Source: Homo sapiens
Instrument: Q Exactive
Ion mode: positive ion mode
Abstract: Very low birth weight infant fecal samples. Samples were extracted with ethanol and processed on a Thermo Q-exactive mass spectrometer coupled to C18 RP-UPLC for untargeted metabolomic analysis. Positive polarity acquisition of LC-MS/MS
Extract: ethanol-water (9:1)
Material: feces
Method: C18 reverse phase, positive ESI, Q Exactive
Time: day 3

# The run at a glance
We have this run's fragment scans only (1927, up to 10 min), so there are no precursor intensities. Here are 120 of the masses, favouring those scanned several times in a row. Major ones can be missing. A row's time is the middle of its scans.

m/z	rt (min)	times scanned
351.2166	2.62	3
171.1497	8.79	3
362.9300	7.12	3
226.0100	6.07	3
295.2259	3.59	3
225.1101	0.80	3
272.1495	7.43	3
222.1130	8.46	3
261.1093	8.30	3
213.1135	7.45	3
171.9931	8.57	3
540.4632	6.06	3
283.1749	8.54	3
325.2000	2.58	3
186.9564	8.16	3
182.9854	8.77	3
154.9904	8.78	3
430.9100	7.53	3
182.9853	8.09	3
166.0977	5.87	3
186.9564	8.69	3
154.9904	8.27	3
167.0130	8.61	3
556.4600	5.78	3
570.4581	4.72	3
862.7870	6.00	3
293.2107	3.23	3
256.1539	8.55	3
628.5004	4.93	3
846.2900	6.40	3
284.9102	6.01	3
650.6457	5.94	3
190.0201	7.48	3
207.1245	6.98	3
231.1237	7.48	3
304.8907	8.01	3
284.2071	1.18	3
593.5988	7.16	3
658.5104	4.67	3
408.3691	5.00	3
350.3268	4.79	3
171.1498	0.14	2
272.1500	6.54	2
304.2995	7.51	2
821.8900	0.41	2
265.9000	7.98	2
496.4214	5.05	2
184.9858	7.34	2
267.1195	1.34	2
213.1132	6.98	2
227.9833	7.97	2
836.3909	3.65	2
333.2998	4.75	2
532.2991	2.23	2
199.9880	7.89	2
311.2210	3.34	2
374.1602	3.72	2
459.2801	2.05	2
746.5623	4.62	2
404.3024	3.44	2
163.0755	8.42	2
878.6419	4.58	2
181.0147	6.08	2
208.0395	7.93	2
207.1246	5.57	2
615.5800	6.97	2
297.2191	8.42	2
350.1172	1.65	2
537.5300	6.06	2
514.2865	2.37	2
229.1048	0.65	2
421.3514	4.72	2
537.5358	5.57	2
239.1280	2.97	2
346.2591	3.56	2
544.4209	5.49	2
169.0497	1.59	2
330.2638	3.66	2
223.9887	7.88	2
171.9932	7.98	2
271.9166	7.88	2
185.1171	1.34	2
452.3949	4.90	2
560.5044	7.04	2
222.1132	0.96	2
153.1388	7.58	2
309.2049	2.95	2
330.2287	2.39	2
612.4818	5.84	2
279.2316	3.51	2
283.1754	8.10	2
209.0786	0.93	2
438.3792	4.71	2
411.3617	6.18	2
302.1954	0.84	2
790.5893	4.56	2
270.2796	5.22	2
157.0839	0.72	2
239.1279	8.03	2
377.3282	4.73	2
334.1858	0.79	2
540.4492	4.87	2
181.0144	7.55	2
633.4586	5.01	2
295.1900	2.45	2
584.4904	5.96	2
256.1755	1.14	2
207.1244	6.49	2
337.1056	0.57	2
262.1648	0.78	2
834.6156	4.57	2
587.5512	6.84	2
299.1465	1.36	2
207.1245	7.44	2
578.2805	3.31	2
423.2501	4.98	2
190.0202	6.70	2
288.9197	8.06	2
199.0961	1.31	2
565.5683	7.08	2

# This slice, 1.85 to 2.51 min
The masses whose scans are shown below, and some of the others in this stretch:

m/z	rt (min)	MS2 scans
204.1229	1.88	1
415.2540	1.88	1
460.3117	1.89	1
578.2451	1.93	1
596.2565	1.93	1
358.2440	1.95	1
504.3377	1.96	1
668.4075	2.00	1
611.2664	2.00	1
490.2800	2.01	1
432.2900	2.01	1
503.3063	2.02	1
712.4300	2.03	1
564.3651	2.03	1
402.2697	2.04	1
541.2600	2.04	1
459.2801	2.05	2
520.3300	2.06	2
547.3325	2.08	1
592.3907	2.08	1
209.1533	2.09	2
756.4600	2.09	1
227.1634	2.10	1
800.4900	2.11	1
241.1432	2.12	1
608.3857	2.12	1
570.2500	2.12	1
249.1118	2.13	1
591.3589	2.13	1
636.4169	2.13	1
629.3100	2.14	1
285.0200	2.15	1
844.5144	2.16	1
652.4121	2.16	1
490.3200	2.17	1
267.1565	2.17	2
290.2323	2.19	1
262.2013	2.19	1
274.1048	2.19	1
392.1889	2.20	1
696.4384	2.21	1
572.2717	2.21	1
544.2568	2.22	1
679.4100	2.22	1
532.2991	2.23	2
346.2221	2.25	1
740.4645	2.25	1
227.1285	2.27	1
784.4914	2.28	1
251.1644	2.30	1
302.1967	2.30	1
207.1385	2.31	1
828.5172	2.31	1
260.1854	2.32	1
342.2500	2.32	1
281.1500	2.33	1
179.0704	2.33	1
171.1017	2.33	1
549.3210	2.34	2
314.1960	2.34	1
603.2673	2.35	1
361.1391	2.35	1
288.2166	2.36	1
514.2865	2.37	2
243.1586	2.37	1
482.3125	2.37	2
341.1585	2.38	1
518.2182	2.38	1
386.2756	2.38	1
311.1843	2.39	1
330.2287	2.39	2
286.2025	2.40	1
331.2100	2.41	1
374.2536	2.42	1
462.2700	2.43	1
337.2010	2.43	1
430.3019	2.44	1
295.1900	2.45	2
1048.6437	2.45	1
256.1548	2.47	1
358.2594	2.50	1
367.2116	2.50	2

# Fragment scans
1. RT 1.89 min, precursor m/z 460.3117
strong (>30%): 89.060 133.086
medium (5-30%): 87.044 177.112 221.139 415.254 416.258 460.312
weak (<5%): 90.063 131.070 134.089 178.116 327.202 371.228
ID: [M+NH4]+ of C20H42O10; best candidate, uncertain: PEG-10EO, CCOCCOCCOCCOCCOCCOCCOCCOCCOCCO. (p = 0.55). Class: Organooxygen compounds.
Chance of each structure for C20H42O10 [M+NH4]+: PEG-10EO, CCOCCOCCOCCOCCOCCOCCOCCOCCOCCO, p=55% | something else, p=45%
Peak formulas, by exact mass: 87.044 C4H7O2+ | 89.060 C4H9O2+ | 133.086 C6H13O3+ | 177.112 C8H17O4+ | 221.139 C10H21O5+ | 415.254 C18H39O10+ (C2H7N lost) | 460.312 C20H46NO10+ (precursor)

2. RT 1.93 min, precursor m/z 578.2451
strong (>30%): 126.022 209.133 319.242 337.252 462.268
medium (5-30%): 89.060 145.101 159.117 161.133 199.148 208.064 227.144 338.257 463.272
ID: Tentatively 3-Sulfocholyltaurine, CC(CCC(=O)NCCS(=O)(=O)O)C1CCC2C3C(O)CC4CC(OS(=O)(=O)O)CCC4(C)C3CC(O)C12C or a related isomer (C26H45NO10S2, [M+H-H2O]+). (p = 0.52). Class: Steroids and steroid derivatives.
Chance of each structure: 3-Sulfocholyltaurine, CC(CCC(=O)NCCS(=O)(=O)O)C1CCC2C3C(O)CC4CC(OS(=O)(=O)O)CCC4(C)C3CC(O)C12C as [M+H-H2O]+, p=20% | CC(CCC(=O)NCCS(=O)(=O)O)C1CCC2C3C(OS(=O)(=O)O)CC4CC(O)CCC4(C)C3CC(O)C12C as [M+H-H2O]+, p=7% | CC(CCC(=O)NCCS(=O)(=O)O)C1CCC2C3C(O)C=C4CC(OS(=O)(=O)O)CCC4(C)C3CCC12C as [M+H]+, p=6% | something else, p=67%
Peak formulas, by exact mass: 89.060 C4H9O2+ | 126.022 C2H8NO3S+ | 145.101 C11H13+ | 159.117 C12H15+ | 161.133 C12H17+ | 199.148 C15H19+ | 208.064 C7H14NO4S+ | 209.133 C16H17+ | 227.144 C16H19O+ | 319.242 C24H31+ | 337.252 C24H33O+ | 462.268 C22H40NO9+

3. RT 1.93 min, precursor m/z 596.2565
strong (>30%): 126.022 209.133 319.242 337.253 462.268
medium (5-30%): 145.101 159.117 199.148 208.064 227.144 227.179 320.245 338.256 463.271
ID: Comes out with scan 2, and the two masses fit one molecule, C26H45NO10S2, as [M+H-H2O]+ there and [M+H]+ here. Tentatively 3-Sulfocholyltaurine, CC(CCC(=O)NCCS(=O)(=O)O)C1CCC2C3C(O)CC4CC(OS(=O)(=O)O)CCC4(C)C3CC(O)C12C or a related isomer (C26H45NO10S2, [M+H]+). (p = 0.52). Class: Steroids and steroid derivatives.
Chance of each structure for C26H45NO10S2 [M+H]+: 3-Sulfocholyltaurine, CC(CCC(=O)NCCS(=O)(=O)O)C1CCC2C3C(O)CC4CC(OS(=O)(=O)O)CCC4(C)C3CC(O)C12C, p=40% | CC(CCC(=O)NCCS(=O)(=O)O)C1CCC2C3C(OS(=O)(=O)O)CC4CC(O)CCC4(C)C3CC(O)C12C, p=13% | CC(CCC(=O)NCCS(=O)(=O)O)C1CCC2C3C(OS(=O)(=O)O)C(O)C4CC(O)CCC4(C)C3CCC12C, p=6% | something else, p=41%
Peak formulas, by exact mass: 126.022 C2H8NO3S+ | 145.101 C11H13+ | 159.117 C12H15+ | 199.148 C15H19+ | 208.064 C7H14NO4S+ | 209.133 C16H17+ | 227.144 C16H19O+ | 227.179 C17H23+ | 319.242 C24H31+ | 337.253 C24H33O+ | 462.268 C22H40NO9+

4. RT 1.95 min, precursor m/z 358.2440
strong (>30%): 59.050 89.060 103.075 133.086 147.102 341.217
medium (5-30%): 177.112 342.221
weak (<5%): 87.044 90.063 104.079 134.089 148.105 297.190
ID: [M+NH4]+ of C15H32O8, probably COCCOCCOCCOCCOCCOCCOCCO. (p = 0.75). Class: Organooxygen compounds.
Chance of each structure for C15H32O8 [M+NH4]+: COCCOCCOCCOCCOCCOCCOCCO, p=75% | something else, p=25%
Peak formulas, by exact mass: 59.050 C3H7O+ | 89.060 C4H9O2+ | 103.075 C5H11O2+ from *CCOCCOC | 133.086 C6H13O3+ | 147.102 C7H15O3+ from *CCOCCOCCOC | 177.112 C8H17O4+ | 341.217 C15H33O8+ (NH3 lost)

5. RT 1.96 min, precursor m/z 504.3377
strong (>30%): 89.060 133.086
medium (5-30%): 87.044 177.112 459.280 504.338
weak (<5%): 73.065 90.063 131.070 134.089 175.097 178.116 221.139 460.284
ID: [M+NH4]+ of C22H46O11; best candidate, uncertain: CCOCCOCCOCCOCCOCCOCCOCCOCCOCCOCCO. (p = 0.64). Class: Organooxygen compounds.
Chance of each structure for C22H46O11 [M+NH4]+: CCOCCOCCOCCOCCOCCOCCOCCOCCOCCOCCO, p=64% | OCCOCCOCCOCCOCCCCOCCOCCOCCOCCOCCO, p=3% | something else, p=33%
Peak formulas, by exact mass: 87.044 C4H7O2+ | 89.060 C4H9O2+ | 133.086 C6H13O3+ | 177.112 C8H17O4+ | 459.280 C20H43O11+ (C2H7N lost) | 504.338 C22H50NO11+ (precursor)

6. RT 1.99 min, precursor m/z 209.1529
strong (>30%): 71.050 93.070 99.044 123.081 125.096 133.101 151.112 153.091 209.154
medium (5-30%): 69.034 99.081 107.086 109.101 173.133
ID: Ion C13H21O2+, likely [M+H]+ of C13H20O2; structure open. (p = 0.79).
Chance of each structure for C13H20O2 [M+H]+: CC(=O)C=CC12OC1(C)CCCC2(C)C, p=13% | 3,5,5-trimethyl-4-(3-oxobutyl)cyclohex-2-en-1-one, CC(=O)CCC1C(C)=CC(=O)CC1(C)C, p=9% | something else, p=78%
Peak formulas, by exact mass: 69.034 C4H5O+ | 71.050 C4H7O+ | 93.070 C7H9+ | 99.044 C5H7O2+ | 99.081 C6H11O+ | 107.086 C8H11+ | 109.101 C8H13+ | 123.081 C8H11O+ (C5H10O lost) | 125.096 C8H13O+ (C5H8O lost) | 133.101 C10H13+ (C3H8O2 lost) | 151.112 C10H15O+ (C3H6O lost) | 153.091 C9H13O2+ (C4H8 lost) | 173.133 C13H17+ (2 H2O lost) | 209.154 C13H21O2+ (precursor)

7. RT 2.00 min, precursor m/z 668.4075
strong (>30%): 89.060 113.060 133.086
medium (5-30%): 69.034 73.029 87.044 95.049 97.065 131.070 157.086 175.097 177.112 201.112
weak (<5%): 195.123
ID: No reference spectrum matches. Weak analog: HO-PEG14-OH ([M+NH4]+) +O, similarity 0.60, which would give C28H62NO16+. No formula scored well. Small ions: 157.086 C8H13O3+, 97.065 C6H9O+, 95.049 C6H7O+, 89.060 C4H9O2+, 87.044 C4H7O2+, 73.029 C3H5O2+, 69.034 C4H5O+. Possible markers: 89.060 (polyethylene glycol unit).

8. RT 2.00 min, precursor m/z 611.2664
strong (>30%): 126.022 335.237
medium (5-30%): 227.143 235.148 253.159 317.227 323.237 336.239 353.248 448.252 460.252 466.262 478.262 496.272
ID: Ion C26H47N2O10S2+, likely [M+NH4]+ of C26H43NO10S2; structure open. (p = 0.71). Class: Steroids and steroid derivatives.
Chance of each structure for C26H43NO10S2 [M+NH4]+: CC(CCC(=O)NCCS(=O)(=O)O)C1CCC2C3C(=O)CC4CC(OS(=O)(=O)O)CCC4(C)C3CC(O)C12C (in silico), p=12% | something else, p=88%
Peak formulas, by exact mass: 126.022 C2H8NO3S+ | 227.143 C16H19O+ | 448.252 C25H38NO4S+ | 460.252 C23H40O7S+• | 466.262 C25H40NO5S+

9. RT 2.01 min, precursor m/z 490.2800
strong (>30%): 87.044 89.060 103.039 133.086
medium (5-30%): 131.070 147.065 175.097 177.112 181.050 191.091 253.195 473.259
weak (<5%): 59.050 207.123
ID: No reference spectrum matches. Formula candidates: C27H40NO7+, score 0.68. If C27H40NO7+: assigned ions: 253.195 C19H25+, 191.091 C8H15O5+, 181.050 C9H9O4+, 175.097 C8H15O4+, 147.065 C6H11O4+, 131.070 C6H11O3+, 103.039 C4H7O3+, 87.044 C4H7O2+, 59.050 C3H7O+.

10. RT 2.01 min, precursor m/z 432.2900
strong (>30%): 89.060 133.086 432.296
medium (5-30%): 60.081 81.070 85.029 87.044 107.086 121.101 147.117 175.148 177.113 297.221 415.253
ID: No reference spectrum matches. No formula scored well. Small ions: 147.117 C11H15+, 121.101 C9H13+, 107.086 C8H11+, 89.060 C4H9O2+, 87.044 C4H7O2+, 85.029 C4H5O2+, 81.070 C6H9+, 60.081 C3H10N+. Possible markers: 89.060 (polyethylene glycol unit), 85.029 (the acylcarnitine marker).

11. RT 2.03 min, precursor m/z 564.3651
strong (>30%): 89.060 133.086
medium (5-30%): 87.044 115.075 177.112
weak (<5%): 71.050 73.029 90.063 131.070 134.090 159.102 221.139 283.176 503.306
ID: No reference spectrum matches. Formula candidates: C28H55NO8P+, score 0.48; C30H50N3O7+, score 0.36. Small ions: 89.060 C4H9O2+, 87.044 C4H7O2+. Possible markers: 89.060 (polyethylene glycol unit).

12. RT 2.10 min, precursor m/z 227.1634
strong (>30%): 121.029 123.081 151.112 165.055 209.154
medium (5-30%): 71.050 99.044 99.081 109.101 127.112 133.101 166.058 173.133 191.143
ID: Ion C13H23O3+, likely [M+H]+ of C13H22O3; structure open. (p = 0.98).
Peak formulas, by exact mass: 71.050 C4H7O+ | 99.044 C5H7O2+ | 99.081 C6H11O+ | 109.101 C8H13+ | 123.081 C8H11O+ | 127.112 C8H15O+ | 133.101 C10H13+ | 151.112 C10H15O+ (C3H8O2 lost) | 173.133 C13H17+ (3 H2O lost) | 191.143 C13H19O+ (2 H2O lost) | 209.154 C13H21O2+ (H2O lost)

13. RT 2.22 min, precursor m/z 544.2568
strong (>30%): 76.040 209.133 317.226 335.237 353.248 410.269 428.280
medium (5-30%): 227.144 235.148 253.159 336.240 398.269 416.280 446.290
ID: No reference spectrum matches. Formula candidates: C26H42NO9S+, score 0.54; C29H38NO9+, score 0.10. If C26H42NO9S+: assigned product ions: 446.290 C26H40NO5+, 416.280 C25H38NO4+, 398.269 C25H36NO3+, 353.248 C24H33O2+, 335.237 C24H31O+, 317.226 C24H29+, 253.159 C18H21O+, 235.148 C18H19+, 227.144 C16H19O+, 209.133 C16H17+, 76.040 C2H6NO2+.

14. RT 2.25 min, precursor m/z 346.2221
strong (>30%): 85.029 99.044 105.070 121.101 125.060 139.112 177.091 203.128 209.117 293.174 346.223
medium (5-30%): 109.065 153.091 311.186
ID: [M+H]+ of CAR 10:1;O2, C17H31NO6 (rule-based lipid annotation).
Peak formulas, by exact mass: 85.029 C4H5O2+ | 99.044 C5H7O2+ | 105.070 C8H9+ | 109.065 C7H9O+ | 121.101 C9H13+ | 125.060 C7H9O2+ | 139.112 C9H15O+ | 153.091 C9H13O2+ | 177.091 C11H13O2+ | 203.128 C10H19O4+ | 293.174 C17H25O4+ (2 H2O + NH3 lost) | 311.186 C17H27O5+ (H2O + NH3 lost) | 346.223 C17H32NO6+ (precursor)

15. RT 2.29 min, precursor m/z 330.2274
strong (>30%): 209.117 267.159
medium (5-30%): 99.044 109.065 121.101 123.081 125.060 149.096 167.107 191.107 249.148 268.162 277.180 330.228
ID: Ion C17H32NO5+, likely [M+NH4]+ of C17H28O5; structure open. (p = 0.85).
Chance of each structure for C17H28O5 [M+NH4]+: Arteether, CCOC1OC2OC3(C)CCC4C(C)CCC(C1C)C24OO3, p=23% | something else, p=77%
Peak formulas, by exact mass: 99.044 C5H7O2+ | 109.065 C7H9O+ | 121.101 C9H13+ | 123.081 C8H11O+ | 125.060 C7H9O2+ | 149.096 C10H13O+ | 167.107 C10H15O2+ | 249.148 C15H21O3+ | 267.159 C15H23O4+ | 277.180 C17H25O3+ (2 H2O + NH3 lost) | 330.228 C17H32NO5+ (precursor)

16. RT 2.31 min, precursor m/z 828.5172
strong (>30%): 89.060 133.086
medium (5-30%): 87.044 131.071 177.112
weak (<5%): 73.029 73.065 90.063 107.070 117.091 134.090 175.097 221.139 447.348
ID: [M+NH4]+ of C36H74O19, probably OCCOCCOCCOCCOCCOCCOCCOCCOCCOCCOCCOCCOCCOCCOCCOCCOCCOCCO. (p = 0.70). Class: Organooxygen compounds.
Chance of each structure for C36H74O19 [M+NH4]+: OCCOCCOCCOCCOCCOCCOCCOCCOCCOCCOCCOCCOCCOCCOCCOCCOCCOCCO, p=70% | something else, p=30%
Peak formulas, by exact mass: 87.044 C4H7O2+ | 89.060 C4H9O2+ from *CCOCCO | 131.071 C6H11O3+ | 133.086 C6H13O3+ from *CCOCCOCCO | 177.112 C8H17O4+ from *CCOCCOCCOCCO

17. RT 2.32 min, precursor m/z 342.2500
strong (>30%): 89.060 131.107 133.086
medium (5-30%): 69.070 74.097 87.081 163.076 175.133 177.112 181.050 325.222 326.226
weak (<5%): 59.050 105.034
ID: Ion C15H36NO7+, likely [M+NH4]+ of C15H32O7; structure open. (p = 0.99). Class: Organooxygen compounds.
Chance of each structure for C15H32O7 [M+NH4]+: CCCOCCOCCOCCOCCOCCOCCO, p=38% | CC(C)OCCOCCOCCOCCOCCOCCO, p=4% | something else, p=58%
Peak formulas, by exact mass: 59.050 C3H7O+ | 69.070 C5H9+ | 87.081 C5H11O+ | 89.060 C4H9O2+ | 105.034 C7H5O+ | 131.107 C7H15O2+ | 133.086 C6H13O3+ | 163.076 C10H11O2+ | 175.133 C9H19O3+ | 177.112 C8H17O4+ | 325.222 C15H33O7+ (NH3 lost)

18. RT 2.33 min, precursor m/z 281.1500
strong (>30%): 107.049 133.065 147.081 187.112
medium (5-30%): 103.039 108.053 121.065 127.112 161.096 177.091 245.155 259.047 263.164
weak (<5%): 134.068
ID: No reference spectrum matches. Formula candidates: C14H21N2O4+, score 0.47. Small ions: 103.039 C4H7O3+.

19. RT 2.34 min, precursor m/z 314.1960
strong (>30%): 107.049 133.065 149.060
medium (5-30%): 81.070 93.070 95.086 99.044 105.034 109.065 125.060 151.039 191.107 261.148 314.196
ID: Ion C16H28NO5+, likely [M+NH4]+ of C16H24O5; structure open. (p = 0.77).
Peak formulas, by exact mass: 81.070 C6H9+ | 93.070 C7H9+ | 95.086 C7H11+ | 99.044 C5H7O2+ | 105.034 C7H5O+ | 107.049 C7H7O+ | 109.065 C7H9O+ | 125.060 C7H9O2+ | 133.065 C9H9O+ | 149.060 C9H9O2+ | 151.039 C8H7O3+ | 261.148 C16H21O3+ (2 H2O + NH3 lost) | 314.196 C16H28NO5+ (precursor)

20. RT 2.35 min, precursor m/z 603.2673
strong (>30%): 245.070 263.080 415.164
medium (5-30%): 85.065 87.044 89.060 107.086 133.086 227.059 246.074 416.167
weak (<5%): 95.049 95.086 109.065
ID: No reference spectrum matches. No formula scored well. Small ions: 107.086 C8H11+, 89.060 C4H9O2+, 87.044 C4H7O2+, 85.065 C5H9O+. Possible markers: 89.060 (polyethylene glycol unit).

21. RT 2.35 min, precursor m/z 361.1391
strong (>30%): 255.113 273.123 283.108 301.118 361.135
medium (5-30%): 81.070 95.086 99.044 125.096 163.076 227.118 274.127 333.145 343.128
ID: Ion C18H21N2O6+, likely [M+H]+ of C18H20N2O6; structure open. A better scan would help confirm this. (p = 0.73).
Peak formulas, by exact mass: 81.070 C6H9+ | 95.086 C7H11+ | 99.044 C5H7O2+ | 125.096 C8H13O+ | 163.076 C10H11O2+ | 227.118 C14H15N2O+ | 255.113 C15H15N2O2+ | 273.123 C15H17N2O3+ (C3H4O3 lost) | 283.108 C16H15N2O3+ (C2H6O3 lost) | 301.118 C16H17N2O4+ (C2H4O2 lost) | 333.145 C17H21N2O5+ (CO lost) | 343.128 C18H19N2O5+ (H2O lost)

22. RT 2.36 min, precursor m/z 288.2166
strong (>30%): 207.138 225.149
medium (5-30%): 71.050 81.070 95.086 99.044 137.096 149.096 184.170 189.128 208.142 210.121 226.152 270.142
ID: Ion C15H30NO4+, likely [M+NH4]+ of C15H26O4; structure open. (p = 0.91).
Peak formulas, by exact mass: 71.050 C4H7O+ | 81.070 C6H9+ | 95.086 C7H11+ | 99.044 C5H7O2+ | 137.096 C9H13O+ | 149.096 C10H13O+ | 184.170 C11H22NO+ | 189.128 C13H17O+ | 207.138 C13H19O2+ | 225.149 C13H21O3+

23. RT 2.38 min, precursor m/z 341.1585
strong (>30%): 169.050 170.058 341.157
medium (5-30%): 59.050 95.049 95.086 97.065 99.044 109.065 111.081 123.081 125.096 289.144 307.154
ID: Ion formula probably C15H26NaO7+. This ion alone may not settle the call. (p = 0.70).
Peak formulas, by exact mass: 59.050 C3H7O+ | 95.049 C6H7O+ | 95.086 C7H11+ | 97.065 C6H9O+ | 99.044 C5H7O2+ | 109.065 C7H9O+ | 111.081 C7H11O+ | 123.081 C8H11O+ | 125.096 C8H13O+ | 169.050 C8H9O4+ | 170.058 C8H10O4+• | 341.157 C15H26NaO7+ (precursor)

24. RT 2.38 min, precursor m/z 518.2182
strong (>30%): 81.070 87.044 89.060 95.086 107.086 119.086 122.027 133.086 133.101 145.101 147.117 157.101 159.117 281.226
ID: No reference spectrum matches. Formula candidates: C30H32NO7+, score 0.48. Small ions: 159.117 C12H15+, 157.101 C12H13+, 147.117 C11H15+, 145.101 C11H13+, 133.101 C10H13+, 119.086 C9H11+, 107.086 C8H11+, 95.086 C7H11+, 89.060 C4H9O2+, 87.044 C4H7O2+, 81.070 C6H9+. Possible markers: 89.060 (polyethylene glycol unit).

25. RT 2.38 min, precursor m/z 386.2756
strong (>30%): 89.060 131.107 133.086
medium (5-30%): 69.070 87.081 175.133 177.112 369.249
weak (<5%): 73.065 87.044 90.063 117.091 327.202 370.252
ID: [M+NH4]+ of C17H36O8; best candidate, uncertain: CCCOCCOCCOCCOCCOCCOCCOCCO. (p = 0.63). Class: Organooxygen compounds.
Chance of each structure for C17H36O8 [M+NH4]+: CCCOCCOCCOCCOCCOCCOCCOCCO, p=63% | CC(C)OCCOCCOCCOCCOCCOCCOCCO, p=6% | something else, p=31%
Peak formulas, by exact mass: 69.070 C5H9+ | 73.065 C4H9O+ | 87.081 C5H11O+ | 89.060 C4H9O2+ | 131.107 C7H15O2+ | 133.086 C6H13O3+ | 175.133 C9H19O3+ | 177.112 C8H17O4+ | 369.249 C17H37O8+ (NH3 lost)

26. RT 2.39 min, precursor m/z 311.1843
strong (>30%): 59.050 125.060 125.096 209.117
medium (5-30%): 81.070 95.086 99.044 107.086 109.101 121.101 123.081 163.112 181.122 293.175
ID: Ion C17H27O5+, likely [M+H]+ of C17H26O5; structure open. A better scan would help confirm this. (p = 0.74).
Peak formulas, by exact mass: 59.050 C3H7O+ | 81.070 C6H9+ | 95.086 C7H11+ | 99.044 C5H7O2+ | 107.086 C8H11+ | 109.101 C8H13+ | 121.101 C9H13+ | 123.081 C8H11O+ | 125.060 C7H9O2+ | 125.096 C8H13O+ | 163.112 C11H15O+ | 181.122 C11H17O2+ | 209.117 C12H17O3+ | 293.175 C17H25O4+ (H2O lost)

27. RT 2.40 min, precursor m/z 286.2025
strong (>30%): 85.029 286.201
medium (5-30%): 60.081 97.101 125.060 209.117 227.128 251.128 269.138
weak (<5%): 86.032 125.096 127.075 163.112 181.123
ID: [M+H]+ of CAR 8:1, C15H27NO4 (rule-based lipid annotation).
Peak formulas, by exact mass: 60.081 C3H10N+ | 85.029 C4H5O2+ | 97.101 C7H13+ | 125.060 C7H9O2+ | 127.075 C7H11O2+ | 209.117 C12H17O3+ | 227.128 C12H19O4+ (C3H9N lost) | 286.201 C15H28NO4+ (precursor)

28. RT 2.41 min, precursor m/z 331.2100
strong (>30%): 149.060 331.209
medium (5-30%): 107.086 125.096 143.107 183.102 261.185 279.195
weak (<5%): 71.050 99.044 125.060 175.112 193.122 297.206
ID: Ion C15H32NaO6+, likely [M+Na]+ of C15H32O6; structure open. This ion alone may not settle the call. (p = 0.72).
Peak formulas, by exact mass: 71.050 C4H7O+ | 99.044 C5H7O2+ | 107.086 C8H11+ | 125.060 C7H9O2+ | 125.096 C8H13O+ | 143.107 C8H15O2+ | 175.112 C12H15O+ | 193.122 C12H17O2+ | 331.209 C15H32NaO6+ (precursor)

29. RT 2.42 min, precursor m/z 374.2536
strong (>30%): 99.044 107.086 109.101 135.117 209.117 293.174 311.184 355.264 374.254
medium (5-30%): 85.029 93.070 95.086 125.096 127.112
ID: Level 3: CAR 12:1;O2 | C19H35NO6 | [M+H]+. The places of the oxygens and of any double bond are not determined.
Peak formulas, by exact mass: 85.029 C4H5O2+ | 93.070 C7H9+ | 95.086 C7H11+ | 99.044 C5H7O2+ | 107.086 C8H11+ | 109.101 C8H13+ | 125.096 C8H13O+ | 127.112 C8H15O+ | 135.117 C10H15+ | 293.174 C17H25O4+ | 311.184 C17H27O5+ | 374.254 C19H36NO6+ (precursor)

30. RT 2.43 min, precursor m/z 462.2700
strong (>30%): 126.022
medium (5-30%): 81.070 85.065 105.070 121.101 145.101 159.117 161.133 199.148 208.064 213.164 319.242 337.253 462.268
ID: Ion formula probably C26H40NO4S+. (p = 0.64).
Peak formulas, by exact mass: 81.070 C6H9+ | 85.065 C5H9O+ | 105.070 C8H9+ | 121.101 C9H13+ | 126.022 C2H8NO3S+ | 145.101 C11H13+ | 159.117 C12H15+ | 161.133 C12H17+ | 199.148 C15H19+ | 208.064 C7H14NO4S+ | 213.164 C16H21+ | 319.242 C24H31+ | 337.253 C24H33O+ | 462.268 C26H40NO4S+ (precursor)

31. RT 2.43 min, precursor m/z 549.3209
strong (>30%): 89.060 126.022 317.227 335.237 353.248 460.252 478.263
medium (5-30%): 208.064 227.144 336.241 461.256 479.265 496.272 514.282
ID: Ion C26H49N2O8S+, likely [M+NH4]+ of C26H45NO8S; structure open. (p = 0.77). Class: Steroids and steroid derivatives. A better scan would help confirm this.
Peak formulas, by exact mass: 89.060 C4H9O2+ | 126.022 C2H8NO3S+ | 208.064 C7H14NO4S+ | 227.144 C16H19O+ | 317.227 C16H33N2O2S+ | 460.252 C26H38NO4S+ | 478.263 C26H40NO5S+ | 496.272 C26H42NO6S+ (2 H2O + NH3 lost) | 514.282 C26H44NO7S+ (H2O + NH3 lost)

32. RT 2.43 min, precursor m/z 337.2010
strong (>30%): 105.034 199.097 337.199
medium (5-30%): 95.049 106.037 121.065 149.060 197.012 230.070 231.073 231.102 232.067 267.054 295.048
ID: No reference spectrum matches. No formula scored well. Small ions: 95.049 C6H7O+.

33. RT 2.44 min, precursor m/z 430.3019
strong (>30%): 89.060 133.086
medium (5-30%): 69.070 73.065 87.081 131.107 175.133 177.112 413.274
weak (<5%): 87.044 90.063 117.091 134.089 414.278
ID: [M+NH4]+ of C19H40O9; best candidate, uncertain: CCCOCCOCCOCCOCCOCCOCCOCCOCCO. (p = 0.55). Class: Organooxygen compounds.
Chance of each structure for C19H40O9 [M+NH4]+: CCCOCCOCCOCCOCCOCCOCCOCCOCCO, p=55% | CC(C)OCCOCCOCCOCCOCCOCCOCCOCCO, p=7% | something else, p=38%
Peak formulas, by exact mass: 69.070 C5H9+ | 73.065 C4H9O+ | 87.081 C5H11O+ | 89.060 C4H9O2+ | 117.091 C6H13O2+ | 131.107 C7H15O2+ | 133.086 C6H13O3+ | 175.133 C9H19O3+ | 177.112 C8H17O4+ | 413.274 C19H41O9+ (NH3 lost)

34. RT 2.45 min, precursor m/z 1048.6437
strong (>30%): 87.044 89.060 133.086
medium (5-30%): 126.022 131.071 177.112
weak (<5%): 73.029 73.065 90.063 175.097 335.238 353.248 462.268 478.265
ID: [M+NH4]+ of C46H94O24; best candidate, uncertain: OCCOCCOCCOCCOCCOCCOCCOCCOCCOCCOCCOCCOCCOCCOCCOCCOCCOCCOCCOCCOCCOCCOCCO. (p = 0.65).
Chance of each structure for C46H94O24 [M+NH4]+: OCCOCCOCCOCCOCCOCCOCCOCCOCCOCCOCCOCCOCCOCCOCCOCCOCCOCCOCCOCCOCCOCCOCCO, p=65% | something else, p=35%
Peak formulas, by exact mass: 87.044 C4H7O2+ | 89.060 C4H9O2+ | 131.071 C6H11O3+ | 133.086 C6H13O3+ | 175.097 C8H15O4+ | 177.112 C8H17O4+ | 335.238 C24H31O+ | 462.268 C22H40NO9+

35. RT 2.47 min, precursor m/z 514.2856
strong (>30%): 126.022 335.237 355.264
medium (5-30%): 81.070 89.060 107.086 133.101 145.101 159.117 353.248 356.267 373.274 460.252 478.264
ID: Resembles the [M+H-H2O]+ spectrum of taurohyocholic acid (CC(CCC(=O)NCCS(=O)(=O)O)C1CCC2C3C(O)C(O)C4CC(O)CCC4(C)C3CCC12C, m/z 498.2884); the precursor differs by +O. Ion formula C26H44NO7S+. The link is tentative.
Peak formulas, by exact mass: 81.070 C6H9+ | 126.022 C2H8NO3S+ | 133.101 C10H13+ | 145.101 C11H13+ | 159.117 C12H15+ | 335.237 C24H31O+ | 353.248 C24H33O2+ | 355.264 C24H35O2+ | 478.264 C26H40NO5S+ (2 H2O lost)

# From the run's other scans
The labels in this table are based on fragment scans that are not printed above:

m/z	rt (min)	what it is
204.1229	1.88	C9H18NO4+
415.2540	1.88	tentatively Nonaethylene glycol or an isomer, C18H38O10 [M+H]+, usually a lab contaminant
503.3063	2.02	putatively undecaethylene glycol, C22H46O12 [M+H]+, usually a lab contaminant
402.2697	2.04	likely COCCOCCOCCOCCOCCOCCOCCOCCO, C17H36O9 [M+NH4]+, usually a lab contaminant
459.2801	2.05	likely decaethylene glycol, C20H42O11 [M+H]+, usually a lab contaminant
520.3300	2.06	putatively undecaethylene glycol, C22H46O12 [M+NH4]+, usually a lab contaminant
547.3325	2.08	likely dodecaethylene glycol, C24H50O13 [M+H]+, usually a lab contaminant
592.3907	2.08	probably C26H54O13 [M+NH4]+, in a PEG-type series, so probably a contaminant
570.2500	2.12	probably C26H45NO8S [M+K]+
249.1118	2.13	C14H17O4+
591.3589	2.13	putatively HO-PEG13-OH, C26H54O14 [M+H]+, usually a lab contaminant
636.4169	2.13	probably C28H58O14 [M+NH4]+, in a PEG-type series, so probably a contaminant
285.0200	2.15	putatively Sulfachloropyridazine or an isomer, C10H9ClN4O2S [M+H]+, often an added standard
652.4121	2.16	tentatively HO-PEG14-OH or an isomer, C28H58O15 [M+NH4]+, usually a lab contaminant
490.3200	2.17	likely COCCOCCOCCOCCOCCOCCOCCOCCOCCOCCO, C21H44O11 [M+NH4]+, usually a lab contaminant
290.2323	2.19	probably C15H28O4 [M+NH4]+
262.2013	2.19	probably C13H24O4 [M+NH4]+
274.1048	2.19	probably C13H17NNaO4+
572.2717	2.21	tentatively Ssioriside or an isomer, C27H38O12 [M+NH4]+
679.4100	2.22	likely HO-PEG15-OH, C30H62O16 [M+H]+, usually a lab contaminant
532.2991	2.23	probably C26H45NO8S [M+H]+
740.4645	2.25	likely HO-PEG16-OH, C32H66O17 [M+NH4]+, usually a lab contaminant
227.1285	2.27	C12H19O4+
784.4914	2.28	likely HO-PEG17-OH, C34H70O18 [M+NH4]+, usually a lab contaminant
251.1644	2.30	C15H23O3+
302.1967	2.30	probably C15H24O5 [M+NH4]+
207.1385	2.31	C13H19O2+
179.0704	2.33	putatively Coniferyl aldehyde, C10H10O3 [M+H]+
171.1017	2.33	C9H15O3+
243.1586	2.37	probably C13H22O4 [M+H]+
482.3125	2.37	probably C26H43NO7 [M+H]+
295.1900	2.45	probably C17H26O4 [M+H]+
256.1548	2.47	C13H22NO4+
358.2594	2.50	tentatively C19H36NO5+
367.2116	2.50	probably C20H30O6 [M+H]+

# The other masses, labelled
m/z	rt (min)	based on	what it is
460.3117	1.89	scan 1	tentatively PEG-10EO, C20H42O10 [M+NH4]+, usually a lab contaminant
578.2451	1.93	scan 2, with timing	probably [M+H-H2O]+ of the molecule that gives 596.2565 (tentatively 3-Sulfocholyltaurine or an isomer)
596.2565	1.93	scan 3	tentatively 3-Sulfocholyltaurine or an isomer, C26H45NO10S2 [M+H]+
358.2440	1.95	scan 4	likely COCCOCCOCCOCCOCCOCCOCCO, C15H32O8 [M+NH4]+, usually a lab contaminant
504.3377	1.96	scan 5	tentatively CCOCCOCCOCCOCCOCCOCCOCCOCCOCCOCCO, C22H46O11 [M+NH4]+, usually a lab contaminant
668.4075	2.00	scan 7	not assigned
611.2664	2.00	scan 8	probably C26H43NO10S2 [M+NH4]+
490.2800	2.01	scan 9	not assigned
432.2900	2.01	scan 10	not assigned
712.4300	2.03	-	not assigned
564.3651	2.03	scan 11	not assigned
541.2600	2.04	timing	probably [M+K]+ of the molecule that gives 520.3300 (putatively undecaethylene glycol), usually a lab contaminant
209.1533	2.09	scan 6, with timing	probably [M+H-H2O]+ of the molecule that gives 227.1634 (C13H22O3)
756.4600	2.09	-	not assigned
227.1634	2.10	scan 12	probably C13H22O3 [M+H]+
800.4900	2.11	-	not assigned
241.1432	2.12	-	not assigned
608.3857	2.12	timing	probably [M+NH4]+ of the molecule that gives 591.3589 (putatively HO-PEG13-OH), usually a lab contaminant
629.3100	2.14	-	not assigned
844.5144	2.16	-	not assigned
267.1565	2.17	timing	probably [M+Na]+ of the molecule that gives 262.2013 (C13H24O4)
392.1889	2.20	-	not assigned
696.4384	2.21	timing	probably [M+NH4]+ of the molecule that gives 679.4100 (likely HO-PEG15-OH), usually a lab contaminant
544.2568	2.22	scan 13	not assigned
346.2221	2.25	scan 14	CAR 10:1;O2, C17H31NO6 [M+H]+
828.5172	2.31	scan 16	likely OCCOCCOCCOCCOCCOCCOCCOCCOCCOCCOCCOCCOCCOCCOCCOCCOCCOCCO, C36H74O19 [M+NH4]+, usually a lab contaminant
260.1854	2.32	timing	probably [M+NH4]+ of the molecule that gives 243.1586 (C13H22O4)
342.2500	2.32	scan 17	probably C15H32O7 [M+NH4]+
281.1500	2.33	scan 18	not assigned
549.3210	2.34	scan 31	probably C26H45NO8S [M+NH4]+
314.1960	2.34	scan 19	probably C16H24O5 [M+NH4]+
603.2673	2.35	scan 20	not assigned
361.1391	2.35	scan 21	probably C18H20N2O6 [M+H]+
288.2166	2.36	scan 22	probably C15H26O4 [M+NH4]+
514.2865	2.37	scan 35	C26H44NO7S+
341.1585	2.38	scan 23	tentatively C15H26NaO7+
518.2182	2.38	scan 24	not assigned
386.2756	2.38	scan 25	tentatively CCCOCCOCCOCCOCCOCCOCCOCCO, C17H36O8 [M+NH4]+, usually a lab contaminant
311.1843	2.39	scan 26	probably C17H26O5 [M+H]+
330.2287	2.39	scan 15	probably C17H28O5 [M+NH4]+
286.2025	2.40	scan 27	CAR 8:1, C15H27NO4 [M+H]+
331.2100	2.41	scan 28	probably C15H32O6 [M+Na]+
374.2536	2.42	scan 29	CAR 12:1;O2, C19H35NO6 [M+H]+
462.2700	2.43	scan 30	tentatively C26H40NO4S+
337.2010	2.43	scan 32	not assigned
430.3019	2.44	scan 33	tentatively CCCOCCOCCOCCOCCOCCOCCOCCOCCO, C19H40O9 [M+NH4]+, usually a lab contaminant
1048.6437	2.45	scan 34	tentatively OCCOCCOCCOCCOCCOCCOCCOCCOCCOCCOCCOCCOCCOCCOCCOCCOCCOCCOCCOCCOCCOCCOCCO, C46H94O24 [M+NH4]+, usually a lab contaminant

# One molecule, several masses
- At 1.93 min, 2 masses probably come from one molecule, tentatively 3-Sulfocholyltaurine or an isomer (C26H45NO10S2): 596.2565 [M+H]+ and 578.2451 [M+H-H2O]+.
- At 2.06 min, 2 masses probably come from one molecule, putatively undecaethylene glycol (C22H46O12), usually a lab contaminant: 520.3300 [M+NH4]+ and 541.2600 [M+K]+.
- At 2.10 min, 2 masses probably come from one molecule, C13H22O3: 227.1634 [M+H]+ and 209.1533 [M+H-H2O]+.
- At 2.13 min, 2 masses probably come from one molecule, putatively HO-PEG13-OH (C26H54O14), usually a lab contaminant: 591.3589 [M+H]+ and 608.3857 [M+NH4]+.
- At 2.19 min, 2 masses probably come from one molecule, C13H24O4: 262.2013 [M+NH4]+ and 267.1565 [M+Na]+.
- At 2.22 min, 2 masses probably come from one molecule, likely HO-PEG15-OH (C30H62O16), usually a lab contaminant: 679.4100 [M+H]+ and 696.4384 [M+NH4]+.
- At 2.37 min, 2 masses probably come from one molecule, C13H22O4: 243.1586 [M+H]+ and 260.1854 [M+NH4]+.